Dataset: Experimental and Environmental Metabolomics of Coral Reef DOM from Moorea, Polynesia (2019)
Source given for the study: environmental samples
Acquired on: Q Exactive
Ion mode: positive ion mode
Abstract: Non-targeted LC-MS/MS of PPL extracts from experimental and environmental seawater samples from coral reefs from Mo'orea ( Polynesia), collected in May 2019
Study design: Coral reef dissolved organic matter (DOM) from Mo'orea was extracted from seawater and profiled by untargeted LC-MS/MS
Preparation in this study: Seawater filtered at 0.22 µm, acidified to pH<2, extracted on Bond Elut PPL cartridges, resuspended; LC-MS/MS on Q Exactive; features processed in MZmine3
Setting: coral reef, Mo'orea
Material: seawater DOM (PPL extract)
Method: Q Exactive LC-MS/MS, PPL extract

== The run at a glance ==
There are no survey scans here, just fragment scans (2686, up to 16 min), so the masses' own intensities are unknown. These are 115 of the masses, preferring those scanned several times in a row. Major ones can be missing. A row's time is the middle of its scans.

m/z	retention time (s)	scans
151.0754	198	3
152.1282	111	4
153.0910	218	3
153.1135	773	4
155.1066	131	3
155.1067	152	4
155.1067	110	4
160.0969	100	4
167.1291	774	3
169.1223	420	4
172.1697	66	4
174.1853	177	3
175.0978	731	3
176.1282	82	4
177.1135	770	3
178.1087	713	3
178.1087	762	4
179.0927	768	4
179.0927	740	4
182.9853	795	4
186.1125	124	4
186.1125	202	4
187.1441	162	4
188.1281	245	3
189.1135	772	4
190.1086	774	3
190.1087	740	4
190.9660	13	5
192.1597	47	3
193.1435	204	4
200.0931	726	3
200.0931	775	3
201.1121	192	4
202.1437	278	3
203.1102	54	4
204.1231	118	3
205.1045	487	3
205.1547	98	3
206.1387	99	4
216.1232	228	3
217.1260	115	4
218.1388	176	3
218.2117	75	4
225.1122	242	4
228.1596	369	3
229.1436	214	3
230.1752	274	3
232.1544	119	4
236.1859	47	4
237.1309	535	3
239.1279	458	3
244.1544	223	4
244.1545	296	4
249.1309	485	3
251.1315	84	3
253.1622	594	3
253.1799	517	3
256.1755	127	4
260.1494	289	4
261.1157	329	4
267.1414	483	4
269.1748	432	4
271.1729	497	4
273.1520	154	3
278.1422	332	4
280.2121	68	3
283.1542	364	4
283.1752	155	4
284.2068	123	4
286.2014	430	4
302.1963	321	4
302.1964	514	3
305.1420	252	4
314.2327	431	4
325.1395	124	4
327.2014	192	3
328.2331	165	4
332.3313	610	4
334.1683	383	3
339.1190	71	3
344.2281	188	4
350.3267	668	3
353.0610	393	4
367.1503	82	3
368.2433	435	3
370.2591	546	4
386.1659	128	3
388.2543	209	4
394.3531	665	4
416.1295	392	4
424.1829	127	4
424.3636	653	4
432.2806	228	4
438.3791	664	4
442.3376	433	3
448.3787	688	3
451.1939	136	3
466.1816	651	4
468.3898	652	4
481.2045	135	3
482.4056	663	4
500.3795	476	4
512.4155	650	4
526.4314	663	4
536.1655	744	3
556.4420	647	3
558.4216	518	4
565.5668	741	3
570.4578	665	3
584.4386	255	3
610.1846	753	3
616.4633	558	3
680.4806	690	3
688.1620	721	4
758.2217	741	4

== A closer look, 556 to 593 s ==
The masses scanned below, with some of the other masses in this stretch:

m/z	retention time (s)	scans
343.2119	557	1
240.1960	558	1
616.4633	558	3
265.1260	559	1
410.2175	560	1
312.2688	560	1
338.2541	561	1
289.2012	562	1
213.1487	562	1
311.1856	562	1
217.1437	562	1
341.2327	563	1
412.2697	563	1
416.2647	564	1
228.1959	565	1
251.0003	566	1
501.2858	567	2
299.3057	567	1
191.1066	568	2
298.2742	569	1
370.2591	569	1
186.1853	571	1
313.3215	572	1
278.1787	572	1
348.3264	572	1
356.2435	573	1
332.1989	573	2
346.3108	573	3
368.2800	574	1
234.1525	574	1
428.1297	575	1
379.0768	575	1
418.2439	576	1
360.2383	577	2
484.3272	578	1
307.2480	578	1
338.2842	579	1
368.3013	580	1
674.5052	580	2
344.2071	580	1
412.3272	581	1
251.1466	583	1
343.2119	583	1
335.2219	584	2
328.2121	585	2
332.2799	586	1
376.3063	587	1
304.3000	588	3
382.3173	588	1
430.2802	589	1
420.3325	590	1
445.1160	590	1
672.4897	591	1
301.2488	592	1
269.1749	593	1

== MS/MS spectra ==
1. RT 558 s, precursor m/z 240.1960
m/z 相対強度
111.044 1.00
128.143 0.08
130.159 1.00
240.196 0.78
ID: The ion is C14H26NO2+. Estimated probability 1.00.
Peak formulas, by exact mass: m/z 240.196 C14H26NO2+ precursor; m/z 130.159 C8H20N+; m/z 128.143 C8H18N+; m/z 111.044 C6H7O2+

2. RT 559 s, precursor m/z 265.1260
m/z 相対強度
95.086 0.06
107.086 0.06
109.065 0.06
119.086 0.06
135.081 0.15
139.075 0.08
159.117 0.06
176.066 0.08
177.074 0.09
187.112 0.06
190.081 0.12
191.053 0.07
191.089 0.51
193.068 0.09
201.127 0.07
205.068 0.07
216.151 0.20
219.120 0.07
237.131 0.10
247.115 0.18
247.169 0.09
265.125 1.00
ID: Ion formula probably C15H21O2S+. Estimated probability 0.73.
Peak formulas, by exact mass: m/z 265.125 C15H21O2S+ precursor; m/z 247.115 C15H19OS+ loss of H2O; m/z 237.131 C14H21OS+ loss of CO; m/z 219.120 C14H19S+ loss of CH2O2; m/z 216.151 C15H20O+•; m/z 205.068 C12H13OS+ loss of C3H8O; m/z 201.127 C14H17O+ loss of CH4OS; m/z 193.068 C11H13OS+ loss of C4H8O; m/z 191.089 C12H15S+ loss of C3H6O2; m/z 191.053 C11H11OS+ loss of C4H10O; m/z 190.081 C12H14S+•; m/z 187.112 C13H15O+ loss of C2H6OS; m/z 177.074 C11H13S+ loss of C4H8O2; m/z 176.066 C11H12S+•; m/z 159.117 C12H15+; m/z 139.075 C8H11O2+; m/z 135.081 C9H11O+; m/z 119.086 C9H11+; m/z 109.065 C7H9O+; m/z 107.086 C8H11+; m/z 95.086 C7H11+

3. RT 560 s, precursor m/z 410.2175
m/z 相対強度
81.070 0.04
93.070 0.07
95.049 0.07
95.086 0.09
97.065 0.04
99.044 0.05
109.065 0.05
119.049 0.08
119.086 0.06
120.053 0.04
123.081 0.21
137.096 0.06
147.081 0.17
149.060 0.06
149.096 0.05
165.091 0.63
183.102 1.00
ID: C21H32NO7+; most likely C21H28O7 as [M+NH4]+. No structure assigned. Estimated probability 0.98.
Peak formulas, by exact mass: m/z 183.102 C10H15O3+; m/z 165.091 C10H13O2+; m/z 149.096 C10H13O+; m/z 149.060 C9H9O2+; m/z 147.081 C10H11O+; m/z 137.096 C9H13O+; m/z 119.086 C9H11+; m/z 119.049 C8H7O+; m/z 109.065 C7H9O+; m/z 99.044 C5H7O2+; m/z 97.065 C6H9O+; m/z 95.086 C7H11+; m/z 95.049 C6H7O+; m/z 93.070 C7H9+; m/z 81.070 C6H9+

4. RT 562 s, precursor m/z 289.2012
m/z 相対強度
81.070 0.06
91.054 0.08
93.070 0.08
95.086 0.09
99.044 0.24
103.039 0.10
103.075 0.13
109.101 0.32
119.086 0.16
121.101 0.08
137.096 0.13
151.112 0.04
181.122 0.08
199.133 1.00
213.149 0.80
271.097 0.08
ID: C15H29O5+; most likely C15H28O5 as [M+H]+. No structure assigned. Estimated probability 0.94.
Peak formulas, by exact mass: m/z 213.149 C12H21O3+ loss of C3H8O2; m/z 199.133 C11H19O3+ loss of C4H10O2; m/z 151.112 C10H15O+; m/z 137.096 C9H13O+; m/z 119.086 C9H11+; m/z 109.101 C8H13+; m/z 103.075 C5H11O2+; m/z 103.039 C4H7O3+; m/z 99.044 C5H7O2+; m/z 95.086 C7H11+; m/z 93.070 C7H9+; m/z 91.054 C7H7+; m/z 81.070 C6H9+

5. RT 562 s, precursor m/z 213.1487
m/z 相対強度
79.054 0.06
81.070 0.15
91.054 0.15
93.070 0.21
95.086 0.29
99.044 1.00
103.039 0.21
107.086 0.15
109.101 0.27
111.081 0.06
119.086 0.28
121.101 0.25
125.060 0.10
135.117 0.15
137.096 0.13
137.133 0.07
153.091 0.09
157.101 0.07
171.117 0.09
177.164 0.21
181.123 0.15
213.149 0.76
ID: The ion is C12H21O3+. Estimated probability 1.00.
Peak formulas, by exact mass: m/z 213.149 C12H21O3+ precursor; m/z 181.123 C11H17O2+ loss of CH4O; m/z 153.091 C9H13O2+ loss of C3H8O; m/z 137.133 C10H17+ loss of C2H4O3; m/z 137.096 C9H13O+ loss of C3H8O2; m/z 135.117 C10H15+ loss of C2H6O3; m/z 125.060 C7H9O2+ loss of C5H12O; m/z 119.086 C9H11+; m/z 111.081 C7H11O+; m/z 109.101 C8H13+; m/z 107.086 C8H11+; m/z 103.039 C4H7O3+; m/z 99.044 C5H7O2+; m/z 95.086 C7H11+; m/z 93.070 C7H9+; m/z 91.054 C7H7+; m/z 81.070 C6H9+; m/z 79.054 C6H7+

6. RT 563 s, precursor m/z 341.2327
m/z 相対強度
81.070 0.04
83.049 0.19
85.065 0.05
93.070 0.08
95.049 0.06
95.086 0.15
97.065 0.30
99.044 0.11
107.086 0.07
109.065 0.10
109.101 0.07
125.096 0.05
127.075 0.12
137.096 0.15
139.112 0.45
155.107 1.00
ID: The ion is C19H33O5+. Estimated probability 0.91.
Peak formulas, by exact mass: m/z 155.107 C9H15O2+; m/z 139.112 C9H15O+; m/z 137.096 C9H13O+; m/z 127.075 C7H11O2+; m/z 125.096 C8H13O+; m/z 109.101 C8H13+; m/z 109.065 C7H9O+; m/z 107.086 C8H11+; m/z 99.044 C5H7O2+; m/z 97.065 C6H9O+; m/z 95.086 C7H11+; m/z 95.049 C6H7O+; m/z 93.070 C7H9+; m/z 85.065 C5H9O+; m/z 83.049 C5H7O+; m/z 81.070 C6H9+

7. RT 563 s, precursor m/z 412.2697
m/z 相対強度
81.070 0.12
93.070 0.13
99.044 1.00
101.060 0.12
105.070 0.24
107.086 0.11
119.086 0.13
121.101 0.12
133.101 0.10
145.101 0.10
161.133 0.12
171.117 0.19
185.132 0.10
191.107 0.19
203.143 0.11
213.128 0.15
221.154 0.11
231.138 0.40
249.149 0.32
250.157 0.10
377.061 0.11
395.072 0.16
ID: C22H38NO6+; most likely C22H34O6 as [M+NH4]+. No structure assigned. Estimated probability 0.91.
Peak formulas, by exact mass: m/z 249.149 C15H21O3+; m/z 221.154 C14H21O2+; m/z 213.128 C15H17O+; m/z 203.143 C14H19O+; m/z 191.107 C12H15O2+; m/z 185.132 C14H17+; m/z 171.117 C13H15+; m/z 161.133 C12H17+; m/z 145.101 C11H13+; m/z 133.101 C10H13+; m/z 119.086 C9H11+; m/z 107.086 C8H11+; m/z 105.070 C8H9+; m/z 101.060 C5H9O2+; m/z 99.044 C5H7O2+; m/z 93.070 C7H9+; m/z 81.070 C6H9+

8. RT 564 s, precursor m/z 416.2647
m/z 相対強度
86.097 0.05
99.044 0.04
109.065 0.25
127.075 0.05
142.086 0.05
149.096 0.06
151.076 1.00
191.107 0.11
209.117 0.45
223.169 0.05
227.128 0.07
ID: C21H38NO7+; most likely C21H34O7 as [M+NH4]+. No structure assigned. Estimated probability 0.97.
Peak formulas, by exact mass: m/z 227.128 C12H19O4+; m/z 223.169 C14H23O2+; m/z 209.117 C12H17O3+; m/z 191.107 C12H15O2+; m/z 151.076 C9H11O2+; m/z 149.096 C10H13O+; m/z 127.075 C7H11O2+; m/z 109.065 C7H9O+; m/z 99.044 C5H7O2+

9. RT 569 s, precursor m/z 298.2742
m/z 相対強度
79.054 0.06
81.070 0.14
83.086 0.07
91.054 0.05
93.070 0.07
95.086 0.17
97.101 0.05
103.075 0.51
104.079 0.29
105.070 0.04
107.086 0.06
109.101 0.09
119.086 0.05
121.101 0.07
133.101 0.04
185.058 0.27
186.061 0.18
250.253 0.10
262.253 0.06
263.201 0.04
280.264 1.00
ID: C18H36NO2+; most likely C18H35NO2 as [M+H]+. No structure assigned. Estimated probability 0.85.
Peak formulas, by exact mass: m/z 280.264 C18H34NO+ loss of H2O; m/z 262.253 C18H32N+ loss of 2 H2O; m/z 250.253 C17H32N+ loss of CH4O2; m/z 133.101 C10H13+; m/z 119.086 C9H11+; m/z 109.101 C8H13+; m/z 107.086 C8H11+; m/z 105.070 C8H9+; m/z 103.075 C5H11O2+; m/z 97.101 C7H13+; m/z 95.086 C7H11+; m/z 93.070 C7H9+; m/z 91.054 C7H7+; m/z 83.086 C6H11+; m/z 81.070 C6H9+; m/z 79.054 C6H7+

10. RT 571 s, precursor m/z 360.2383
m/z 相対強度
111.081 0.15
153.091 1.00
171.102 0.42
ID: Ion formula probably C18H34NO6+. Estimated probability 0.86.
Peak formulas, by exact mass: m/z 171.102 C9H15O3+; m/z 153.091 C9H13O2+; m/z 111.081 C7H11O+

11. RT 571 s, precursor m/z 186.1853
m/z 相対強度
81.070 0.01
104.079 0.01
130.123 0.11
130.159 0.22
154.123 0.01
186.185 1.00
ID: C11H24NO+; most likely C11H23NO as [M+H]+. No structure assigned. Estimated probability 0.99.
Possible structures for C11H23NO [M+H]+ (probability): N,N-dibutylpropanamide, CCCCN(CCCC)C(=O)CC, p=20%; other, p=80%
Peak formulas, by exact mass: m/z 186.185 C11H24NO+ precursor; m/z 130.159 C8H20N+ loss of C3H4O; m/z 130.123 C7H16NO+ loss of C4H8; m/z 81.070 C6H9+

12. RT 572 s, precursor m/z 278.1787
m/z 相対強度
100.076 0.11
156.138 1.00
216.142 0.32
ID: C13H28NO3S+; most likely C13H27NO3S as [M+H]+. No structure assigned. Estimated probability 0.74.
Possible structures for C13H27NO3S [M+H]+ (probability): CCCCN(CCCC)C(=O)SCCOCCO (in silico), p=12%; other, p=88%
Peak formulas, by exact mass: m/z 216.142 C11H22NOS+ loss of C2H6O2; m/z 156.138 C9H18NO+; m/z 100.076 C5H10NO+

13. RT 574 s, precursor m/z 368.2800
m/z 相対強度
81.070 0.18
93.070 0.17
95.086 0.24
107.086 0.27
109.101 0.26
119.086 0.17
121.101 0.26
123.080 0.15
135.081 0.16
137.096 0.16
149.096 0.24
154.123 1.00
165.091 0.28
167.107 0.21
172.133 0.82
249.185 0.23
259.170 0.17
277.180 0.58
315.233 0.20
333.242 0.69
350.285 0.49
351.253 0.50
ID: The ion is C21H38NO4+. Estimated probability 1.00.
Peak formulas, by exact mass: m/z 351.253 C21H35O4+ loss of NH3; m/z 333.242 C21H33O3+ loss of H2O + NH3; m/z 315.233 C21H31O2+ loss of 2 H2O + NH3; m/z 249.185 C16H25O2+; m/z 172.133 C9H18NO2+; m/z 167.107 C10H15O2+; m/z 165.091 C10H13O2+; m/z 154.123 C9H16NO+; m/z 149.096 C10H13O+; m/z 137.096 C9H13O+; m/z 135.081 C9H11O+; m/z 119.086 C9H11+; m/z 109.101 C8H13+; m/z 107.086 C8H11+; m/z 95.086 C7H11+; m/z 93.070 C7H9+; m/z 81.070 C6H9+

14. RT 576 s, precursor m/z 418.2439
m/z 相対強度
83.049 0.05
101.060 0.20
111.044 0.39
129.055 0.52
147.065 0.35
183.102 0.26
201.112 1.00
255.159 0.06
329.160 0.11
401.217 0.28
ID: C20H32O8, [M+NH4]+: (AA-BD)2 cylic or an isomer (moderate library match). O=C1CCCCC(=O)OCCCCOC(=O)CCCCC(=O)OCCCCO1.
Peak formulas, by exact mass: m/z 401.217 C20H33O8+ loss of NH3; m/z 255.159 C14H23O4+; m/z 201.112 C10H17O4+; m/z 183.102 C10H15O3+; m/z 147.065 C6H11O4+; m/z 129.055 C6H9O3+; m/z 111.044 C6H7O2+; m/z 101.060 C5H9O2+; m/z 83.049 C5H7O+

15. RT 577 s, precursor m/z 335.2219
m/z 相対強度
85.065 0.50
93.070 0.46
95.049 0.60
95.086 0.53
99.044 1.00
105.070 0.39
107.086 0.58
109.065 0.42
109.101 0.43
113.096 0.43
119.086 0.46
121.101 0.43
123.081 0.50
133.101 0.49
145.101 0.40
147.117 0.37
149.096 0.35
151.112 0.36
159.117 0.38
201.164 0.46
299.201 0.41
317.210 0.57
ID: The ion is C20H31O4+. Estimated probability 1.00.
Peak formulas, by exact mass: m/z 299.201 C20H27O2+ loss of 2 H2O; m/z 201.164 C15H21+; m/z 159.117 C12H15+; m/z 151.112 C10H15O+; m/z 149.096 C10H13O+; m/z 147.117 C11H15+; m/z 145.101 C11H13+; m/z 133.101 C10H13+; m/z 119.086 C9H11+; m/z 113.096 C7H13O+; m/z 109.101 C8H13+; m/z 109.065 C7H9O+; m/z 107.086 C8H11+; m/z 105.070 C8H9+; m/z 99.044 C5H7O2+; m/z 95.086 C7H11+; m/z 95.049 C6H7O+; m/z 93.070 C7H9+; m/z 85.065 C5H9O+

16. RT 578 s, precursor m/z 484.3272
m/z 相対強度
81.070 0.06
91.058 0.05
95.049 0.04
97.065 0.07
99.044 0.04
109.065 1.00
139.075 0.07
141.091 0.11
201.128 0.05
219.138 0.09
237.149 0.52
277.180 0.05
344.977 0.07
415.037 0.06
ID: C26H46NO7+; most likely C26H42O7 as [M+NH4]+. No structure assigned. Estimated probability 0.98.
Peak formulas, by exact mass: m/z 277.180 C17H25O3+; m/z 237.149 C14H21O3+; m/z 219.138 C14H19O2+; m/z 201.128 C14H17O+; m/z 141.091 C8H13O2+; m/z 139.075 C8H11O2+; m/z 109.065 C7H9O+; m/z 99.044 C5H7O2+; m/z 97.065 C6H9O+; m/z 95.049 C6H7O+; m/z 81.070 C6H9+

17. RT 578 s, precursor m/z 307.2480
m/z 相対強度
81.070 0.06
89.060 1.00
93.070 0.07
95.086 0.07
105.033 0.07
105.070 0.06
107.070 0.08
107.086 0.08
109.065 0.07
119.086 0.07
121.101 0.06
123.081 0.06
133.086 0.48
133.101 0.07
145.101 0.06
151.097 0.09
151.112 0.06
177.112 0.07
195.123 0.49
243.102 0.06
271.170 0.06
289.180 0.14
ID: C16H35O5+; most likely C16H34O5 as [M+H]+. No structure assigned. Estimated probability 0.97.
Possible structures for C16H34O5 [M+H]+ (probability): CCCCCCCCOCCOCCOCCOCCO, p=28%; other, p=72%
Peak formulas, by exact mass: m/z 195.123 C8H19O5+; m/z 177.112 C8H17O4+; m/z 151.112 C10H15O+; m/z 151.097 C6H15O4+; m/z 145.101 C11H13+; m/z 133.101 C10H13+; m/z 133.086 C6H13O3+; m/z 119.086 C9H11+; m/z 109.065 C7H9O+; m/z 107.086 C8H11+; m/z 107.070 C4H11O3+; m/z 105.070 C8H9+; m/z 95.086 C7H11+; m/z 93.070 C7H9+; m/z 89.060 C4H9O2+; m/z 81.070 C6H9+

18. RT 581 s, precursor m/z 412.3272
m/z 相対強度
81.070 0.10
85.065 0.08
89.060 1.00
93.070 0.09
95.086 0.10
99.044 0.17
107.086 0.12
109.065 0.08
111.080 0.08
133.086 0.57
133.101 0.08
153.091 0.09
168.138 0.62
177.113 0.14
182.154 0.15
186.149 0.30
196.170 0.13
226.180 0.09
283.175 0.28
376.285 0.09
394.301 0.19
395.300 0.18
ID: The ion is C20H46NO7+. Estimated probability 1.00.
Peak formulas, by exact mass: m/z 395.300 C20H43O7+ loss of NH3; m/z 283.175 C12H27O7+; m/z 226.180 C13H24NO2+; m/z 196.170 C12H22NO+; m/z 186.149 C10H20NO2+; m/z 182.154 C11H20NO+; m/z 177.113 C8H17O4+; m/z 168.138 C10H18NO+; m/z 153.091 C9H13O2+; m/z 133.101 C10H13+; m/z 133.086 C6H13O3+; m/z 111.080 C7H11O+; m/z 109.065 C7H9O+; m/z 107.086 C8H11+; m/z 99.044 C5H7O2+; m/z 95.086 C7H11+; m/z 93.070 C7H9+; m/z 89.060 C4H9O2+; m/z 85.065 C5H9O+; m/z 81.070 C6H9+

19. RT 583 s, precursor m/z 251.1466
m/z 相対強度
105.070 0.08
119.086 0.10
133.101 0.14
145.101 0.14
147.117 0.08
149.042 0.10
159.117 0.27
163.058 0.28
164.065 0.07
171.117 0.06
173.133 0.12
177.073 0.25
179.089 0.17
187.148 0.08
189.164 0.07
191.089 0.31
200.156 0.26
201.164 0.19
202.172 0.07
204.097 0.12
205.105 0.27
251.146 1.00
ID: Ion formula probably C15H23OS+. Estimated probability 0.76.
Peak formulas, by exact mass: m/z 251.146 C15H23OS+ precursor; m/z 205.105 C13H17S+ loss of C2H6O; m/z 204.097 C13H16S+•; m/z 202.172 C15H22+•; m/z 201.164 C15H21+ loss of H2OS; m/z 200.156 C15H20+•; m/z 191.089 C12H15S+ loss of C3H8O; m/z 189.164 C14H21+ loss of CH2OS; m/z 187.148 C14H19+ loss of CH4OS; m/z 179.089 C11H15S+ loss of C4H8O; m/z 177.073 C11H13S+ loss of C4H10O; m/z 173.133 C13H17+ loss of C2H6OS; m/z 171.117 C13H15+; m/z 164.065 C10H12S+•; m/z 163.058 C10H11S+ loss of C5H12O; m/z 159.117 C12H15+ loss of C3H8OS; m/z 149.042 C9H9S+; m/z 147.117 C11H15+; m/z 145.101 C11H13+; m/z 133.101 C10H13+; m/z 119.086 C9H11+; m/z 105.070 C8H9+

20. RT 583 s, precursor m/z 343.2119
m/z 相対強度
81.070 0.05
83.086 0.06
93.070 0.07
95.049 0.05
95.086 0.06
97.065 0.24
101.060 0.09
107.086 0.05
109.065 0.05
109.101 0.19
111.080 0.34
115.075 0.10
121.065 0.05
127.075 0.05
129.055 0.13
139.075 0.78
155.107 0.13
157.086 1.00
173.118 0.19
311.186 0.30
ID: The ion is C18H31O6+. Estimated probability 0.99.
Peak formulas, by exact mass: m/z 311.186 C17H27O5+ loss of CH4O; m/z 173.118 C9H17O3+; m/z 157.086 C8H13O3+; m/z 155.107 C9H15O2+; m/z 139.075 C8H11O2+; m/z 129.055 C6H9O3+; m/z 127.075 C7H11O2+; m/z 121.065 C8H9O+; m/z 115.075 C6H11O2+; m/z 111.080 C7H11O+; m/z 109.101 C8H13+; m/z 109.065 C7H9O+; m/z 107.086 C8H11+; m/z 101.060 C5H9O2+; m/z 97.065 C6H9O+; m/z 95.086 C7H11+; m/z 95.049 C6H7O+; m/z 93.070 C7H9+; m/z 83.086 C6H11+; m/z 81.070 C6H9+

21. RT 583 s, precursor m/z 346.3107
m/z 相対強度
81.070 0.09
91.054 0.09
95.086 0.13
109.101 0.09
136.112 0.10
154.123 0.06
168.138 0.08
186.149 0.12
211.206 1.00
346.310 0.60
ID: C23H40NO+; most likely C23H39NO as [M+H]+. No structure assigned. Estimated probability 0.74.
Peak formulas, by exact mass: m/z 346.310 C23H40NO+ precursor; m/z 211.206 C14H27O+; m/z 168.138 C10H18NO+; m/z 154.123 C9H16NO+; m/z 136.112 C9H14N+; m/z 109.101 C8H13+; m/z 95.086 C7H11+; m/z 91.054 C7H7+; m/z 81.070 C6H9+

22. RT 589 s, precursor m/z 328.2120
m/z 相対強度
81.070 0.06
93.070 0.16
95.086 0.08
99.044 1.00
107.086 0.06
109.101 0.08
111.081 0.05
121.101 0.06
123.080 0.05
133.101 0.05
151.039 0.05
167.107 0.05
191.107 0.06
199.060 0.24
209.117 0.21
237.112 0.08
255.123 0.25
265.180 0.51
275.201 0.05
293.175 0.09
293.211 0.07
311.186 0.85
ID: C17H30NO5+; most likely C17H26O5 as [M+NH4]+. No structure assigned. Estimated probability 0.95.
Peak formulas, by exact mass: m/z 311.186 C17H27O5+ loss of NH3; m/z 293.175 C17H25O4+ loss of H2O + NH3; m/z 265.180 C16H25O3+ loss of CH5NO2; m/z 255.123 C13H19O5+ loss of C4H11N; m/z 209.117 C12H17O3+; m/z 199.060 C9H11O5+; m/z 167.107 C10H15O2+; m/z 151.039 C8H7O3+; m/z 133.101 C10H13+; m/z 111.081 C7H11O+; m/z 109.101 C8H13+; m/z 107.086 C8H11+; m/z 99.044 C5H7O2+; m/z 95.086 C7H11+; m/z 93.070 C7H9+; m/z 81.070 C6H9+

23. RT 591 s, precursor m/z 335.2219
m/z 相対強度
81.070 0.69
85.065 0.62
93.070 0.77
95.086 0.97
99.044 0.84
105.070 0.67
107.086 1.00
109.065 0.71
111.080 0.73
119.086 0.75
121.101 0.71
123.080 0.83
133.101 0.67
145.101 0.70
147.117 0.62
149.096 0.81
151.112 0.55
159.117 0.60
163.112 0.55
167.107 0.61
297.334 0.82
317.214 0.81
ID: The ion is C20H31O4+. Estimated probability 1.00.
Peak formulas, by exact mass: m/z 167.107 C10H15O2+; m/z 163.112 C11H15O+; m/z 159.117 C12H15+; m/z 151.112 C10H15O+; m/z 149.096 C10H13O+; m/z 147.117 C11H15+; m/z 145.101 C11H13+; m/z 133.101 C10H13+; m/z 119.086 C9H11+; m/z 111.080 C7H11O+; m/z 109.065 C7H9O+; m/z 107.086 C8H11+; m/z 105.070 C8H9+; m/z 99.044 C5H7O2+; m/z 95.086 C7H11+; m/z 93.070 C7H9+; m/z 85.065 C5H9O+; m/z 81.070 C6H9+

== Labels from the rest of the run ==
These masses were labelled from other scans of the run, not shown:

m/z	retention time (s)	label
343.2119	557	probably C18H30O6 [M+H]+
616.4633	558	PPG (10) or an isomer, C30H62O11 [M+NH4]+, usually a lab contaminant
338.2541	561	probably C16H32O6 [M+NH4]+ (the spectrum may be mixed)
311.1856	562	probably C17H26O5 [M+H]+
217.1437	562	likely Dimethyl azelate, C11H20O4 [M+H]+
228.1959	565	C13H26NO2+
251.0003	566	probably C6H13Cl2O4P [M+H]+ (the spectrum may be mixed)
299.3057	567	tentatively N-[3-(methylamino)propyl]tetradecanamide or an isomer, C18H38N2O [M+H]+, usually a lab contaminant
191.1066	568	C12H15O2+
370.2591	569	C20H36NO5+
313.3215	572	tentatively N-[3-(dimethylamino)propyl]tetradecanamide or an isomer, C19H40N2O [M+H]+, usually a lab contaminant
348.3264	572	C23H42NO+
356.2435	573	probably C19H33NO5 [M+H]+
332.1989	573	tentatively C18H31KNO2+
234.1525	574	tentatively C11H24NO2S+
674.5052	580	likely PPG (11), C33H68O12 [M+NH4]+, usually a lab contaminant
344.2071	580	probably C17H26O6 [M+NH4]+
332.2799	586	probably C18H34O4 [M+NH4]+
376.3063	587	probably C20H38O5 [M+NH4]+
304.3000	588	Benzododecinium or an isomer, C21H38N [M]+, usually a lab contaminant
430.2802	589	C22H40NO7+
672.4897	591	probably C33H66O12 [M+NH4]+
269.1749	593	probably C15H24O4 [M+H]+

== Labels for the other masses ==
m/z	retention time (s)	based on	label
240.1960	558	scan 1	C14H26NO2+
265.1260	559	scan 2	tentatively C15H21O2S+
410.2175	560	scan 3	probably C21H28O7 [M+NH4]+
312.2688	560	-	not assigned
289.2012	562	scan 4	probably C15H28O5 [M+H]+
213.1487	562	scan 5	C12H21O3+
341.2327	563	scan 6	C19H33O5+
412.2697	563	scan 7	probably C22H34O6 [M+NH4]+
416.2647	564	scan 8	probably C21H34O7 [M+NH4]+
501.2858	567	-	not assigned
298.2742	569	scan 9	probably C18H35NO2 [M+H]+
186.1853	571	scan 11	probably C11H23NO [M+H]+
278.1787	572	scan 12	probably C13H27NO3S [M+H]+
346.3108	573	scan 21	probably C23H39NO [M+H]+
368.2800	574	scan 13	C21H38NO4+
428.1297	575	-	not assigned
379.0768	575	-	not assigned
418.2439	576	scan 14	tentatively (AA-BD)2 cylic or an isomer, C20H32O8 [M+NH4]+, usually a lab contaminant
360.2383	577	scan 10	tentatively C18H34NO6+
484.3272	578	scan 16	probably C26H42O7 [M+NH4]+
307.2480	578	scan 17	probably C16H34O5 [M+H]+
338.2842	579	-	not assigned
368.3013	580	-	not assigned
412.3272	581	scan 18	C20H46NO7+
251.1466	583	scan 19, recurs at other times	tentatively C15H23OS+ (perhaps background, or a peak's tail)
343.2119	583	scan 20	C18H31O6+
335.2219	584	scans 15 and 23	C20H31O4+
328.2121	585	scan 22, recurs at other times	probably C17H26O5 [M+NH4]+ (perhaps background, or a peak's tail)
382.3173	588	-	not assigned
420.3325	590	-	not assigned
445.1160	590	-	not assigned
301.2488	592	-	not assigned